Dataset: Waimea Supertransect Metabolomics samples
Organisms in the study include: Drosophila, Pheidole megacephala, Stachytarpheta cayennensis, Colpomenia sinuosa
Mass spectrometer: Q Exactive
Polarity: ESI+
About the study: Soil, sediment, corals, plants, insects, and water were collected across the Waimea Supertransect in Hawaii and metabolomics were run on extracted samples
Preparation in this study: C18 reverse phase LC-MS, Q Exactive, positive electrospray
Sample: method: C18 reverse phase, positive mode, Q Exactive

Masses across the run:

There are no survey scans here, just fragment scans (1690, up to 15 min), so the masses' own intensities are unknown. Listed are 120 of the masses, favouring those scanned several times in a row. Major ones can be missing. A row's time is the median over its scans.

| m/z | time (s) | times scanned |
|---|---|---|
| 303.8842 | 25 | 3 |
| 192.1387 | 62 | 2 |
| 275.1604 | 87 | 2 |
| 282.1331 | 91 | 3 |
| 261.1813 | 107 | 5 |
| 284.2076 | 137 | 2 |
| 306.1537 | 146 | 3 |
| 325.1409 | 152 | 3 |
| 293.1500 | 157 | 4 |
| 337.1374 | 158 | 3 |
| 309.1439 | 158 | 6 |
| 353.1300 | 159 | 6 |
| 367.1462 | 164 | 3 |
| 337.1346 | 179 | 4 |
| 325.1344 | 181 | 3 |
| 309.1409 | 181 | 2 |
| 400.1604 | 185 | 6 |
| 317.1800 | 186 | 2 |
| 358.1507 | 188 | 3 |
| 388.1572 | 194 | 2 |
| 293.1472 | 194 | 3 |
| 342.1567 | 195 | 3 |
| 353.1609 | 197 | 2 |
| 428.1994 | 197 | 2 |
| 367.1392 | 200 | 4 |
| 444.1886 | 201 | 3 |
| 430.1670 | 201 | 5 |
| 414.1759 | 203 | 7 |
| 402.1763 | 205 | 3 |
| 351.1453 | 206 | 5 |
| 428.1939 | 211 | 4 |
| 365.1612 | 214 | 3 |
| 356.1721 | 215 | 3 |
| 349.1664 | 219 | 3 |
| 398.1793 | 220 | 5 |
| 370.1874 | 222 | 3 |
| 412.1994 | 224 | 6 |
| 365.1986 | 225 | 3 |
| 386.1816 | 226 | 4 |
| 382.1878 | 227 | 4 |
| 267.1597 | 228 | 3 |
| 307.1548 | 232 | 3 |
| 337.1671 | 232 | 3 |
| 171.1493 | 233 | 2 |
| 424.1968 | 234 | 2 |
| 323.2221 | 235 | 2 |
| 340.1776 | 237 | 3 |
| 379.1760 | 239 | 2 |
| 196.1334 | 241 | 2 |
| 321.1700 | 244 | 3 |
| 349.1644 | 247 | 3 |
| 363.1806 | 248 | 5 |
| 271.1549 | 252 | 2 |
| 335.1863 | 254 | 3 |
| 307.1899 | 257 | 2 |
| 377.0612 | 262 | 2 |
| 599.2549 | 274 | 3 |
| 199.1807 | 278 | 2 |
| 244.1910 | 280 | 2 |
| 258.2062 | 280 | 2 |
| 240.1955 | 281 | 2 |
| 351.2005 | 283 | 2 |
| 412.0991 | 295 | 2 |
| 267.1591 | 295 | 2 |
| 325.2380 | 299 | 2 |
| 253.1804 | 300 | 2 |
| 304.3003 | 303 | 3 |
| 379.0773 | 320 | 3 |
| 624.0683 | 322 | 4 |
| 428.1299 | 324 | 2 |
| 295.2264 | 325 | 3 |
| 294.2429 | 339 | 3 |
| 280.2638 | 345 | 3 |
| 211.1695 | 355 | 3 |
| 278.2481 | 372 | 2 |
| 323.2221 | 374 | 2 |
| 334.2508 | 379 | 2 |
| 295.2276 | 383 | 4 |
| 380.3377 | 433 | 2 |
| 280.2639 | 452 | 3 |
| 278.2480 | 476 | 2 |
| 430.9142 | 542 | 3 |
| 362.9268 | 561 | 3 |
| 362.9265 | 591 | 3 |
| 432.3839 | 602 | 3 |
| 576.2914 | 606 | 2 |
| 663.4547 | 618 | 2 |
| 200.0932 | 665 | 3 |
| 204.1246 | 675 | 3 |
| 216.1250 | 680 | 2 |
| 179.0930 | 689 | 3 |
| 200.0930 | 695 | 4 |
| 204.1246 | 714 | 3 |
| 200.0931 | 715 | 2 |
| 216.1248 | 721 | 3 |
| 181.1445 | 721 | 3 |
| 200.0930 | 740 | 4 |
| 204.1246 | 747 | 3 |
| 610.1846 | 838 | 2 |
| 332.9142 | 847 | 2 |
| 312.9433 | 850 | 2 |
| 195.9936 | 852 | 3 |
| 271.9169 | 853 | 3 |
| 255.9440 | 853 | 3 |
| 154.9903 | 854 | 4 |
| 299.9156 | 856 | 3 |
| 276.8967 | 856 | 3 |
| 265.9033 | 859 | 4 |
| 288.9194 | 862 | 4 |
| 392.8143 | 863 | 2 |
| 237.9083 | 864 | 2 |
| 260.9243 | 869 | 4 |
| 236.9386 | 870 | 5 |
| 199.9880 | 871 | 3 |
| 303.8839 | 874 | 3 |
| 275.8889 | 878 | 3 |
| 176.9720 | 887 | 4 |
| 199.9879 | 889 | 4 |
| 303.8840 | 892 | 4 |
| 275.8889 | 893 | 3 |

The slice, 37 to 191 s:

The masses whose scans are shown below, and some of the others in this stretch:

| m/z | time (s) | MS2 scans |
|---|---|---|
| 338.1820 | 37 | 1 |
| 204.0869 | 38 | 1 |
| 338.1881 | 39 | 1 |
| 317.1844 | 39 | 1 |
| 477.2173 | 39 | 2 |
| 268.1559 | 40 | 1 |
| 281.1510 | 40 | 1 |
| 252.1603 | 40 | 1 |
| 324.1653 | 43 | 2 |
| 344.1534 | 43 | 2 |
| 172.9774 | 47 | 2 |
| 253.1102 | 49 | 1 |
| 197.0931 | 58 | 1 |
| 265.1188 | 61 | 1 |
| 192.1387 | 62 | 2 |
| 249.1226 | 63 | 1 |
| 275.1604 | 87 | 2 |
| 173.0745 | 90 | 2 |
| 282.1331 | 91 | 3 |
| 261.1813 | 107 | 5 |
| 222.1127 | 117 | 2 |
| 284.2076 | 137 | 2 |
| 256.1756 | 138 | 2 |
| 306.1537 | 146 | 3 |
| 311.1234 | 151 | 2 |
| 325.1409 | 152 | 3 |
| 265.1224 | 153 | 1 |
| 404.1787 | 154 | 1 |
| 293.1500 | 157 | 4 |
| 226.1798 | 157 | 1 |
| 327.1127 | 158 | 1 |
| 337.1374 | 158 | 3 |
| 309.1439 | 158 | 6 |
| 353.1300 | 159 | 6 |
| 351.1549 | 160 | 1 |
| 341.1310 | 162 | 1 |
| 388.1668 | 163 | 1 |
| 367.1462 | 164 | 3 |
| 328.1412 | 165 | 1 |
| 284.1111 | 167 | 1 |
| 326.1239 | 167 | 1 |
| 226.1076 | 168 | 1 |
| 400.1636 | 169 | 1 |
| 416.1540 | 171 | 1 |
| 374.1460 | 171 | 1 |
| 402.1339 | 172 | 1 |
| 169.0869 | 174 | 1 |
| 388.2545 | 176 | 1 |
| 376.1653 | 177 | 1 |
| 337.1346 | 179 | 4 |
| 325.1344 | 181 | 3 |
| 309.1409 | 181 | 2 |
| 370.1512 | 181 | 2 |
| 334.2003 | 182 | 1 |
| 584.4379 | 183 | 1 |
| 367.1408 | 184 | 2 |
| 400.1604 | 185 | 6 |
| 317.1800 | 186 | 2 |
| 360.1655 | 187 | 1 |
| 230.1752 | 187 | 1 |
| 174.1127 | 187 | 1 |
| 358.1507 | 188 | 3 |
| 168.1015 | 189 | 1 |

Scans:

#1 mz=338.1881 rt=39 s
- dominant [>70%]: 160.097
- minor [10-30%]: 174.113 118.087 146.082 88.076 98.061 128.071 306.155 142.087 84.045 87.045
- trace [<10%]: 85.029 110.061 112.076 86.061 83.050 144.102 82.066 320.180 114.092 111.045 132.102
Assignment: By mass alone: 144.102 C7H14NO2+, 142.087 C7H12NO2+, 132.102 C6H14NO2+, 128.071 C6H10NO2+, 118.087 C5H12NO2+, 114.092 C6H12NO+, 112.076 C6H10NO+, 111.045 C6H7O2+, 110.061 C6H8NO+, 98.061 C5H8NO+, 88.076 C4H10NO+, 87.045 C4H7O2+, 86.061 C4H8NO+, 85.029 C4H5O2+, 84.045 C4H6NO+, 83.050 C5H7O+, 82.066 C5H8N+. Ranked ion formulas (unconfirmed): C18H29NO3P+ 0.35. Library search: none.

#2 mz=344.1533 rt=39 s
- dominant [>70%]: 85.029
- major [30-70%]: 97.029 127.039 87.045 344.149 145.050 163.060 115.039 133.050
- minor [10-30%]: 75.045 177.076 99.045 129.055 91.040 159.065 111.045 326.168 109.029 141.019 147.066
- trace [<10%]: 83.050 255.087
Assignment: Ranked ion formulas (unconfirmed): C16H26NO5S+ 0.79. Top candidate: [M+H]+ of C16H25NO5S. If C16H26NO5S+: assigned product ions: 177.076 C7H13O5+, 163.060 C6H11O5+, 159.065 C7H11O4+, 147.066 C6H11O4+, 145.050 C6H9O4+, 141.019 C6H5O4+, 133.050 C5H9O4+, 129.055 C6H9O3+, 127.039 C6H7O3+, 115.039 C5H7O3+, 111.045 C6H7O2+, 109.029 C6H5O2+, 99.045 C5H7O2+, 97.029 C5H5O2+, 91.040 C3H7O3+, 87.045 C4H7O2+, 85.029 C4H5O2+, 83.050 C5H7O+, 75.045 C3H7O2+. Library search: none.

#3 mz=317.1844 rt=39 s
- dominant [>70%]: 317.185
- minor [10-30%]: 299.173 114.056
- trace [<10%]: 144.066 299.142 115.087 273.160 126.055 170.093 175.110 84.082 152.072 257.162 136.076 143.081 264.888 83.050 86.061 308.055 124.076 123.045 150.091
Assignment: By mass alone: 170.093 C7H12N3O2+, 152.072 C8H10NO2+, 144.066 C6H10NO3+, 126.055 C6H8NO2+, 124.076 C7H10NO+, 123.045 C7H7O2+, 115.087 C5H11N2O+, 114.056 C5H8NO2+, 86.061 C4H8NO+, 84.082 C5H10N+, 83.050 C5H7O+. Commonly read as 84.082 (lysine or pipecolate immonium), though other structures fit. No confident formula. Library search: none.

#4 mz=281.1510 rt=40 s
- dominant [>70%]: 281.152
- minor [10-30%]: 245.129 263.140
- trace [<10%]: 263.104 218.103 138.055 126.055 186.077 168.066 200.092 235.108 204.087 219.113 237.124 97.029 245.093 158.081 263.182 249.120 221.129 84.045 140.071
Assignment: Ion formula probably C14H21N2O4+.
Annotated peaks:
281.152 = C14H21N2O4+ precursor
263.140 = C14H19N2O3+ (H2O lost)
245.129 = C14H17N2O2+ (2 H2O lost)
237.124 = C12H17N2O3+ (C2H4O lost)
235.108 = C12H15N2O3+ (C2H6O lost)
221.129 = C12H17N2O2+ (C2H4O2 lost)
200.092 = C9H14NO4+ (C5H7N lost)
186.077 = C8H12NO4+ (C6H9N lost)
168.066 = C8H10NO3+ (C6H11NO lost)
158.081 = C7H12NO3+ (C7H9NO lost)
140.071 = C7H10NO2+ (C7H11NO2 lost)
138.055 = C7H8NO2+ (C7H13NO2 lost)
126.055 = C6H8NO2+ (C8H13NO2 lost)
97.029 = C5H5O2+ (C9H16N2O2 lost)
84.045 = C4H6NO+ (C10H15NO3 lost)

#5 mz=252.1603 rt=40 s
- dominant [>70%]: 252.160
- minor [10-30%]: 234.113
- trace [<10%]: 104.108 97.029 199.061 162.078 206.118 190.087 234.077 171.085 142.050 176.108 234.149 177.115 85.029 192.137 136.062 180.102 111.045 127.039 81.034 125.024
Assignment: Ion formula probably C14H22NO3+. Another ion of the same compound would help confirm this.
Annotated peaks:
252.160 = C14H22NO3+ precursor
234.149 = C14H20NO2+ (H2O lost)
206.118 = C12H16NO2+ (C2H6O lost)
190.087 = C11H12NO2+
180.102 = C10H14NO2+ (C4H8O lost)
176.108 = C11H14NO+ (C3H8O2 lost)
142.050 = C6H8NO3+ (C8H14 lost)
127.039 = C6H7O3+ (C8H15N lost)
125.024 = C6H5O3+ (C8H17N lost)
111.045 = C6H7O2+ (C8H15NO lost)
104.108 = C5H14NO+ (C9H8O2 lost)
97.029 = C5H5O2+ (C9H17NO lost)
85.029 = C4H5O2+ (C10H17NO lost)
81.034 = C5H5O+ (C9H17NO2 lost)

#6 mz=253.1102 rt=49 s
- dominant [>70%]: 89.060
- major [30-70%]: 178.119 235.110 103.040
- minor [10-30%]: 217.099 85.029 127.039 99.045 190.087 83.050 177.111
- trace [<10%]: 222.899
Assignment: By mass alone: 103.040 C4H7O3+, 89.060 C4H9O2+, 83.050 C5H7O+. Commonly read as 89.060 (polyethylene glycol unit), though other structures fit. No confident formula. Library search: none.

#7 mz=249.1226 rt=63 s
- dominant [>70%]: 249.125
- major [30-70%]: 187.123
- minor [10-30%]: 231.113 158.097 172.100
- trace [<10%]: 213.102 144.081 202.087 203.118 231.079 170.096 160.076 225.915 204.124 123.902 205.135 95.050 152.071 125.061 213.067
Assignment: C13H17N2O3+; most likely C13H16N2O3 as [M+H]+. No structure assigned.
Annotated peaks:
249.125 = C13H17N2O3+ precursor
231.113 = C13H15N2O2+ (H2O lost)
205.135 = C12H17N2O+ (CO2 lost)
203.118 = C12H15N2O+ (CH2O2 lost)
202.087 = C12H12NO2+ (CH5NO lost)
187.123 = C12H15N2+ (CH2O3 lost)
172.100 = C11H12N2+•
170.096 = C12H12N+ (CH5NO3 lost)
160.076 = C10H10NO+ (C3H7NO2 lost)
158.097 = C11H12N+ (C2H5NO3 lost)
152.071 = C8H10NO2+ (C5H7NO lost)
144.081 = C10H10N+ (C3H7NO3 lost)
95.050 = C6H7O+ (C7H10N2O2 lost)

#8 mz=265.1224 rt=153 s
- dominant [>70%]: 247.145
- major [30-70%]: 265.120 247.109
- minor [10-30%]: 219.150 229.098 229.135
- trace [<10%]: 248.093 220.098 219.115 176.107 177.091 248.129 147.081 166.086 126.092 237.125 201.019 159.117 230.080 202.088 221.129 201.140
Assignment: Likely calcium adduct ion: CaC10H22N2O2Na+.

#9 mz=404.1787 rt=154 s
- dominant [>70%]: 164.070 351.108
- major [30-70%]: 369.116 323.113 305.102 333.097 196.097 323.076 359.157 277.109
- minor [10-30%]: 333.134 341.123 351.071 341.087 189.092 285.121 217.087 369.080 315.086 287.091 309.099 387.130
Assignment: Likely metal adduct ion.

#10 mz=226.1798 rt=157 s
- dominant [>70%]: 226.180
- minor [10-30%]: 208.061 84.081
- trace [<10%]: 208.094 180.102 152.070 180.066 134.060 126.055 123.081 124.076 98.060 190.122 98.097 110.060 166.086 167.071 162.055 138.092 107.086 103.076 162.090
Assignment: Ion formula probably C13H24NO2+.

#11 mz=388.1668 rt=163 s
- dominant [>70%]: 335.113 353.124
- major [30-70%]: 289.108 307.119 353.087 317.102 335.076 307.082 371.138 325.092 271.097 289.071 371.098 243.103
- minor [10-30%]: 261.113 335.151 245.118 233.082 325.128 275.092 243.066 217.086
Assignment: Likely metal adduct ion.

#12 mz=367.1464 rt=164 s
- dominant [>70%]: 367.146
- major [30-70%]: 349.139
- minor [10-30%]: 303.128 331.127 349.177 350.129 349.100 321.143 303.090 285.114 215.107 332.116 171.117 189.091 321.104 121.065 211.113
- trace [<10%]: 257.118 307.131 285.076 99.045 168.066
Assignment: Ion formula probably C21H20FN2O3+. This scan alone may not settle the call.
Annotated peaks:
367.146 = C21H20FN2O3+ precursor
331.127 = C21H16FN2O+ (2 H2O lost)
321.104 = C19H14FN2O2+ (C2H6O lost)
303.128 = C17H18FNO3+•
303.090 = C19H13NO3+•
257.118 = C16H17O3+ (C5H3FN2 lost)
215.107 = C14H15O2+ (C7H5FN2O lost)
211.113 = C15H15O+ (C6H5FN2O2 lost)
189.091 = C12H13O2+ (C9H7FN2O lost)
171.117 = C13H15+ (C8H5FN2O3 lost)
168.066 = C8H10NO3+ (C13H10FN lost)
121.065 = C8H9O+
99.045 = C5H7O2+

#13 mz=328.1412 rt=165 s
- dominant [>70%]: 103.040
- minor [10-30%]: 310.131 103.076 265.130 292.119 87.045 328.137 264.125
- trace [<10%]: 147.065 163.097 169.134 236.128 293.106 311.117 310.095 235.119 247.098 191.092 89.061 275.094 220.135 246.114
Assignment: C15H22NO7+; most likely C15H18O7 as [M+NH4]+. No structure assigned.
Annotated peaks:
328.137 = C15H22NO7+ precursor
310.131 = C15H20NO6+ (H2O lost)
292.119 = C15H18NO5+ (2 H2O lost)
275.094 = C15H15O5+ (2 H2O + NH3 lost)
264.125 = C14H18NO4+ (CH2O2 + H2O lost)
247.098 = C14H15O4+
235.119 = C10H19O6+ (C5H3NO lost)
220.135 = C13H18NO2+ (C2H4O5 lost)
191.092 = C8H15O5+ (C7H7NO2 lost)
163.097 = C7H15O4+ (C8H7NO3 lost)
147.065 = C6H11O4+ (C9H11NO3 lost)
103.076 = C5H11O2+
103.040 = C4H7O3+
89.061 = C4H9O2+
87.045 = C4H7O2+

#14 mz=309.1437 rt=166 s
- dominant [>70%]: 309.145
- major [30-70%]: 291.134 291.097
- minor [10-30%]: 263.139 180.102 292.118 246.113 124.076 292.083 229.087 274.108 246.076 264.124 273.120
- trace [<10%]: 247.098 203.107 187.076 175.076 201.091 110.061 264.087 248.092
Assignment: Ion formula probably C15H21N2O5+. This scan alone may not settle the call.
Annotated peaks:
309.145 = C15H21N2O5+ precursor
292.118 = C15H18NO5+ (NH3 lost)
274.108 = C15H16NO4+ (H2O + NH3 lost)
264.124 = C14H18NO4+ (CH3NO lost)
264.087 = C13H14NO5+ (C2H7N lost)
248.092 = C13H14NO4+ (C2H7NO lost)
247.098 = C14H15O4+ (CH6N2O lost)
246.113 = C14H16NO3+ (CH5NO2 lost)
246.076 = C13H12NO4+
229.087 = C14H13O3+
203.107 = C13H15O2+ (C2H6N2O3 lost)
201.091 = C13H13O2+ (C2H8N2O3 lost)
187.076 = C12H11O2+ (C3H10N2O3 lost)
180.102 = C10H14NO2+ (C5H7NO3 lost)
175.076 = C11H11O2+ (C4H10N2O3 lost)
124.076 = C7H10NO+ (C8H11NO4 lost)
110.061 = C6H8NO+ (C9H13NO4 lost)

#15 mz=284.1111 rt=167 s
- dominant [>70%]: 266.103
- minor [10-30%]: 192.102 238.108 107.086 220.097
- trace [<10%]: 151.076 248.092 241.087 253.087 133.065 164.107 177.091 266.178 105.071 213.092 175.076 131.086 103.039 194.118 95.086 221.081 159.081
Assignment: Precursor loses H2O to 266.103. By mass alone: 107.086 C8H11+. No confident formula. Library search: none.

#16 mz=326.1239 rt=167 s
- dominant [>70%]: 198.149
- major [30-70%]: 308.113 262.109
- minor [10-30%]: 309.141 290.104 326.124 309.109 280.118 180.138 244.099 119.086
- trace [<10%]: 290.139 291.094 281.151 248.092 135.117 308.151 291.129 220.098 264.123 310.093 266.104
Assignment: The ion is C15H20NO7+.
Annotated peaks:
326.124 = C15H20NO7+ precursor
310.093 = C14H16NO7+ (CH4 lost)
308.113 = C15H18NO6+ (H2O lost)
290.104 = C15H16NO5+ (2 H2O lost)
280.118 = C14H18NO5+ (CH2O2 lost)
266.104 = C13H16NO5+ (C2H4O2 lost)
264.123 = C14H18NO4+ (CH2O3 lost)
262.109 = C14H16NO4+ (CH2O2 + H2O lost)
248.092 = C13H14NO4+ (C2H6O3 lost)
244.099 = C14H14NO3+
220.098 = C12H14NO3+ (C3H6O4 lost)
180.138 = C11H18NO+ (C4H2O6 lost)
135.117 = C10H15+ (C5H5NO7 lost)
119.086 = C9H11+

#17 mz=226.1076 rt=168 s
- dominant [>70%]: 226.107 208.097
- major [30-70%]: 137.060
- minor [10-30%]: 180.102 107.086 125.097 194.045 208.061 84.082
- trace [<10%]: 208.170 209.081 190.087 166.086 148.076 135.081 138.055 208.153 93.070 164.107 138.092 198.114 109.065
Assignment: Precursor loses NH3 to 209.081, H2O to 208.097, 2 H2O to 190.087, CH2O2 to 180.102. By mass alone: 138.092 C8H12NO+, 138.055 C7H8NO2+, 135.081 C9H11O+, 125.097 C8H13O+, 109.065 C7H9O+, 107.086 C8H11+, 93.070 C7H9+, 84.082 C5H10N+. Commonly read as 84.082 (lysine or pipecolate immonium), though other structures fit. No confident formula. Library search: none.

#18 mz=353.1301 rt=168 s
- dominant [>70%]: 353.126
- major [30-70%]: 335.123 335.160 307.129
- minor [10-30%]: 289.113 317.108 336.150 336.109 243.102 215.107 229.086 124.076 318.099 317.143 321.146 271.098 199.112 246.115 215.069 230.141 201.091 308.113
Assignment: Likely metal adduct ion.

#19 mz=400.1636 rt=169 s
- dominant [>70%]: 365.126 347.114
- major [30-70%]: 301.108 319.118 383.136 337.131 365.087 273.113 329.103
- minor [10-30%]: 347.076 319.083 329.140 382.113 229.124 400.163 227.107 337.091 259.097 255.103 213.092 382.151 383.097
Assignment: No confident formula. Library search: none.

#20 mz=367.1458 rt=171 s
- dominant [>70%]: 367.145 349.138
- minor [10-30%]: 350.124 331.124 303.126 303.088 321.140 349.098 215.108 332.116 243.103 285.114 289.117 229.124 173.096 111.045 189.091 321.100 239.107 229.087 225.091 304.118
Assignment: Likely metal adduct ion.

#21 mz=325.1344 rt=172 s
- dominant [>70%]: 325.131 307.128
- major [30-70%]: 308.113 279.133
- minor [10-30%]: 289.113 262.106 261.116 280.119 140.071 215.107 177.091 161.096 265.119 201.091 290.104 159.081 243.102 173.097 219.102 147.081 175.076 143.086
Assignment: Likely calcium adduct ion: CaC10H27N3O4S+.

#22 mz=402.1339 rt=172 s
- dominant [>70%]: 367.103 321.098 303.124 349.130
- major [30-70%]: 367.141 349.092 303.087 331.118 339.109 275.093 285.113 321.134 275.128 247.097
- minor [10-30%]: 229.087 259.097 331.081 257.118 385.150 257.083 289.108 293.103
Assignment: Likely metal adduct ion.

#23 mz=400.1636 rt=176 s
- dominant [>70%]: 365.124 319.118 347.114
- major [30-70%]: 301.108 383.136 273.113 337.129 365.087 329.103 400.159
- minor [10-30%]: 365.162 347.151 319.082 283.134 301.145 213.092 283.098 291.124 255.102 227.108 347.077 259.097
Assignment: No confident formula. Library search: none.

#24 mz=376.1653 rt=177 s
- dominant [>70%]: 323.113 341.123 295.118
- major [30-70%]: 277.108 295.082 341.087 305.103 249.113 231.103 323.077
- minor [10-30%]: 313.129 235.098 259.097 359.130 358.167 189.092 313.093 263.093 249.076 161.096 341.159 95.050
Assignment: By mass alone: 95.050 C6H7O+. No confident formula. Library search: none.

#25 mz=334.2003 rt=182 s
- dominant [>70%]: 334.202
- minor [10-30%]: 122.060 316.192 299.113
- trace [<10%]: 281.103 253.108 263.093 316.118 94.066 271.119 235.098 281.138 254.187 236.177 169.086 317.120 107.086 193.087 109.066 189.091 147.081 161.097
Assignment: Ion formula probably C19H28NO4+.
Annotated peaks:
334.202 = C19H28NO4+ precursor
316.192 = C19H26NO3+ (H2O lost)
235.098 = C13H15O4+ (C6H13N lost)
193.087 = C11H13O3+ (C8H15NO lost)
189.091 = C12H13O2+ (C7H15NO2 lost)
169.086 = C9H13O3+ (C10H15NO lost)
161.097 = C11H13O+ (C8H15NO3 lost)
147.081 = C10H11O+ (C9H17NO3 lost)
122.060 = C7H8NO+
109.066 = C7H9O+
107.086 = C8H11+
94.066 = C6H8N+

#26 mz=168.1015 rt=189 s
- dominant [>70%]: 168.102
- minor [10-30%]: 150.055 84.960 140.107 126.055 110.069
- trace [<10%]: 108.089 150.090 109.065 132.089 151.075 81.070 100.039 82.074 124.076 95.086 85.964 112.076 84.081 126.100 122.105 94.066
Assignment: The ion is C9H14NO2+. Another ion of the same compound would help confirm this.

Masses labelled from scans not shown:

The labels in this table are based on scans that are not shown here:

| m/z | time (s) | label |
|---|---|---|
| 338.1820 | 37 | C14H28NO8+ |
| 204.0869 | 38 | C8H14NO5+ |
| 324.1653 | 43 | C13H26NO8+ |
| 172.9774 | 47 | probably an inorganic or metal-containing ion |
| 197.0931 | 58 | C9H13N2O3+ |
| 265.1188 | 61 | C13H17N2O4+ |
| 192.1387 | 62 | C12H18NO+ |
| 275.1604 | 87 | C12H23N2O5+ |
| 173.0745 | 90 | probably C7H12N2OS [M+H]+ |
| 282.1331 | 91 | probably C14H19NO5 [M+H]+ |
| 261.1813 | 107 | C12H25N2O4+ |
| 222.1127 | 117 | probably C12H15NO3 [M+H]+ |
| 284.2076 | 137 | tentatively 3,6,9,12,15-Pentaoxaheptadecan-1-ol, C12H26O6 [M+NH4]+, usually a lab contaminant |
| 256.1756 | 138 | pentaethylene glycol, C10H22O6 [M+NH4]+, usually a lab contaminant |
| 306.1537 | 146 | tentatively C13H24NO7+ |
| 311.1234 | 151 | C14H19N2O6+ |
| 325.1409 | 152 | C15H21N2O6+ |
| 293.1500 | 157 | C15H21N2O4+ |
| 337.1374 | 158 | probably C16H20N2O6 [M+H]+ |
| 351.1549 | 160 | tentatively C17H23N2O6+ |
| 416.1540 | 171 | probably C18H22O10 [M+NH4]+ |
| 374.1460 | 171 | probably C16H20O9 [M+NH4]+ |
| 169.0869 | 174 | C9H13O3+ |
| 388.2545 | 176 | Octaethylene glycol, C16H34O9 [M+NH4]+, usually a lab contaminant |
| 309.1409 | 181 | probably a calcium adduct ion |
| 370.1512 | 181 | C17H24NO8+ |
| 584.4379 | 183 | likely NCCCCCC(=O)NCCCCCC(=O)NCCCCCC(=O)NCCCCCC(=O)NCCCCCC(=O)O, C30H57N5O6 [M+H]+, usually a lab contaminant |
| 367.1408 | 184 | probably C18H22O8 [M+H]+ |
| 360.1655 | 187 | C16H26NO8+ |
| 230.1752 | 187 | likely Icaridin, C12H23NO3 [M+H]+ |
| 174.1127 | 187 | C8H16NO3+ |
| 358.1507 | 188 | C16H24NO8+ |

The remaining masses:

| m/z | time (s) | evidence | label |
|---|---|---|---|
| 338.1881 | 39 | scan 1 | unknown |
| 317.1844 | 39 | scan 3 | unknown |
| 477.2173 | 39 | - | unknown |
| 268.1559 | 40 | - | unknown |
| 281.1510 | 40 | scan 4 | tentatively C14H21N2O4+ |
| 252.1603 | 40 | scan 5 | tentatively C14H22NO3+ |
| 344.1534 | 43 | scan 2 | unknown |
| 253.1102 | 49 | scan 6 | unknown |
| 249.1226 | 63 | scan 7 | probably C13H16N2O3 [M+H]+ |
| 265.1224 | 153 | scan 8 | probably a calcium adduct ion |
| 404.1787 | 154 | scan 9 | probably a metal adduct ion |
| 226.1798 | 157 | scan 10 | tentatively C13H24NO2+ |
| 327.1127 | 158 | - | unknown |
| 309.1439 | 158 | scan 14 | tentatively C15H21N2O5+ |
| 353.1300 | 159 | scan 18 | probably a metal adduct ion |
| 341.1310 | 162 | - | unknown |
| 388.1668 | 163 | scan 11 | probably a metal adduct ion |
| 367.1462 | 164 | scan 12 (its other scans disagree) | tentatively C21H20FN2O3+ |
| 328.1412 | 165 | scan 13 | probably C15H18O7 [M+NH4]+ |
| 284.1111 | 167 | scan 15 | unknown |
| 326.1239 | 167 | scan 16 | C15H20NO7+ |
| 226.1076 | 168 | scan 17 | unknown |
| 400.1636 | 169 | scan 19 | unknown |
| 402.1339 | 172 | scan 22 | probably a metal adduct ion |
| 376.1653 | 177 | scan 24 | unknown |
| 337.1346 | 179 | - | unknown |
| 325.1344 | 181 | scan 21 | probably a calcium adduct ion |
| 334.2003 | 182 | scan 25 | tentatively C19H28NO4+ |
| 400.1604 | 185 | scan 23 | unknown |
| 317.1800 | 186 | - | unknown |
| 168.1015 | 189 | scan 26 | probably C9H14NO2+ |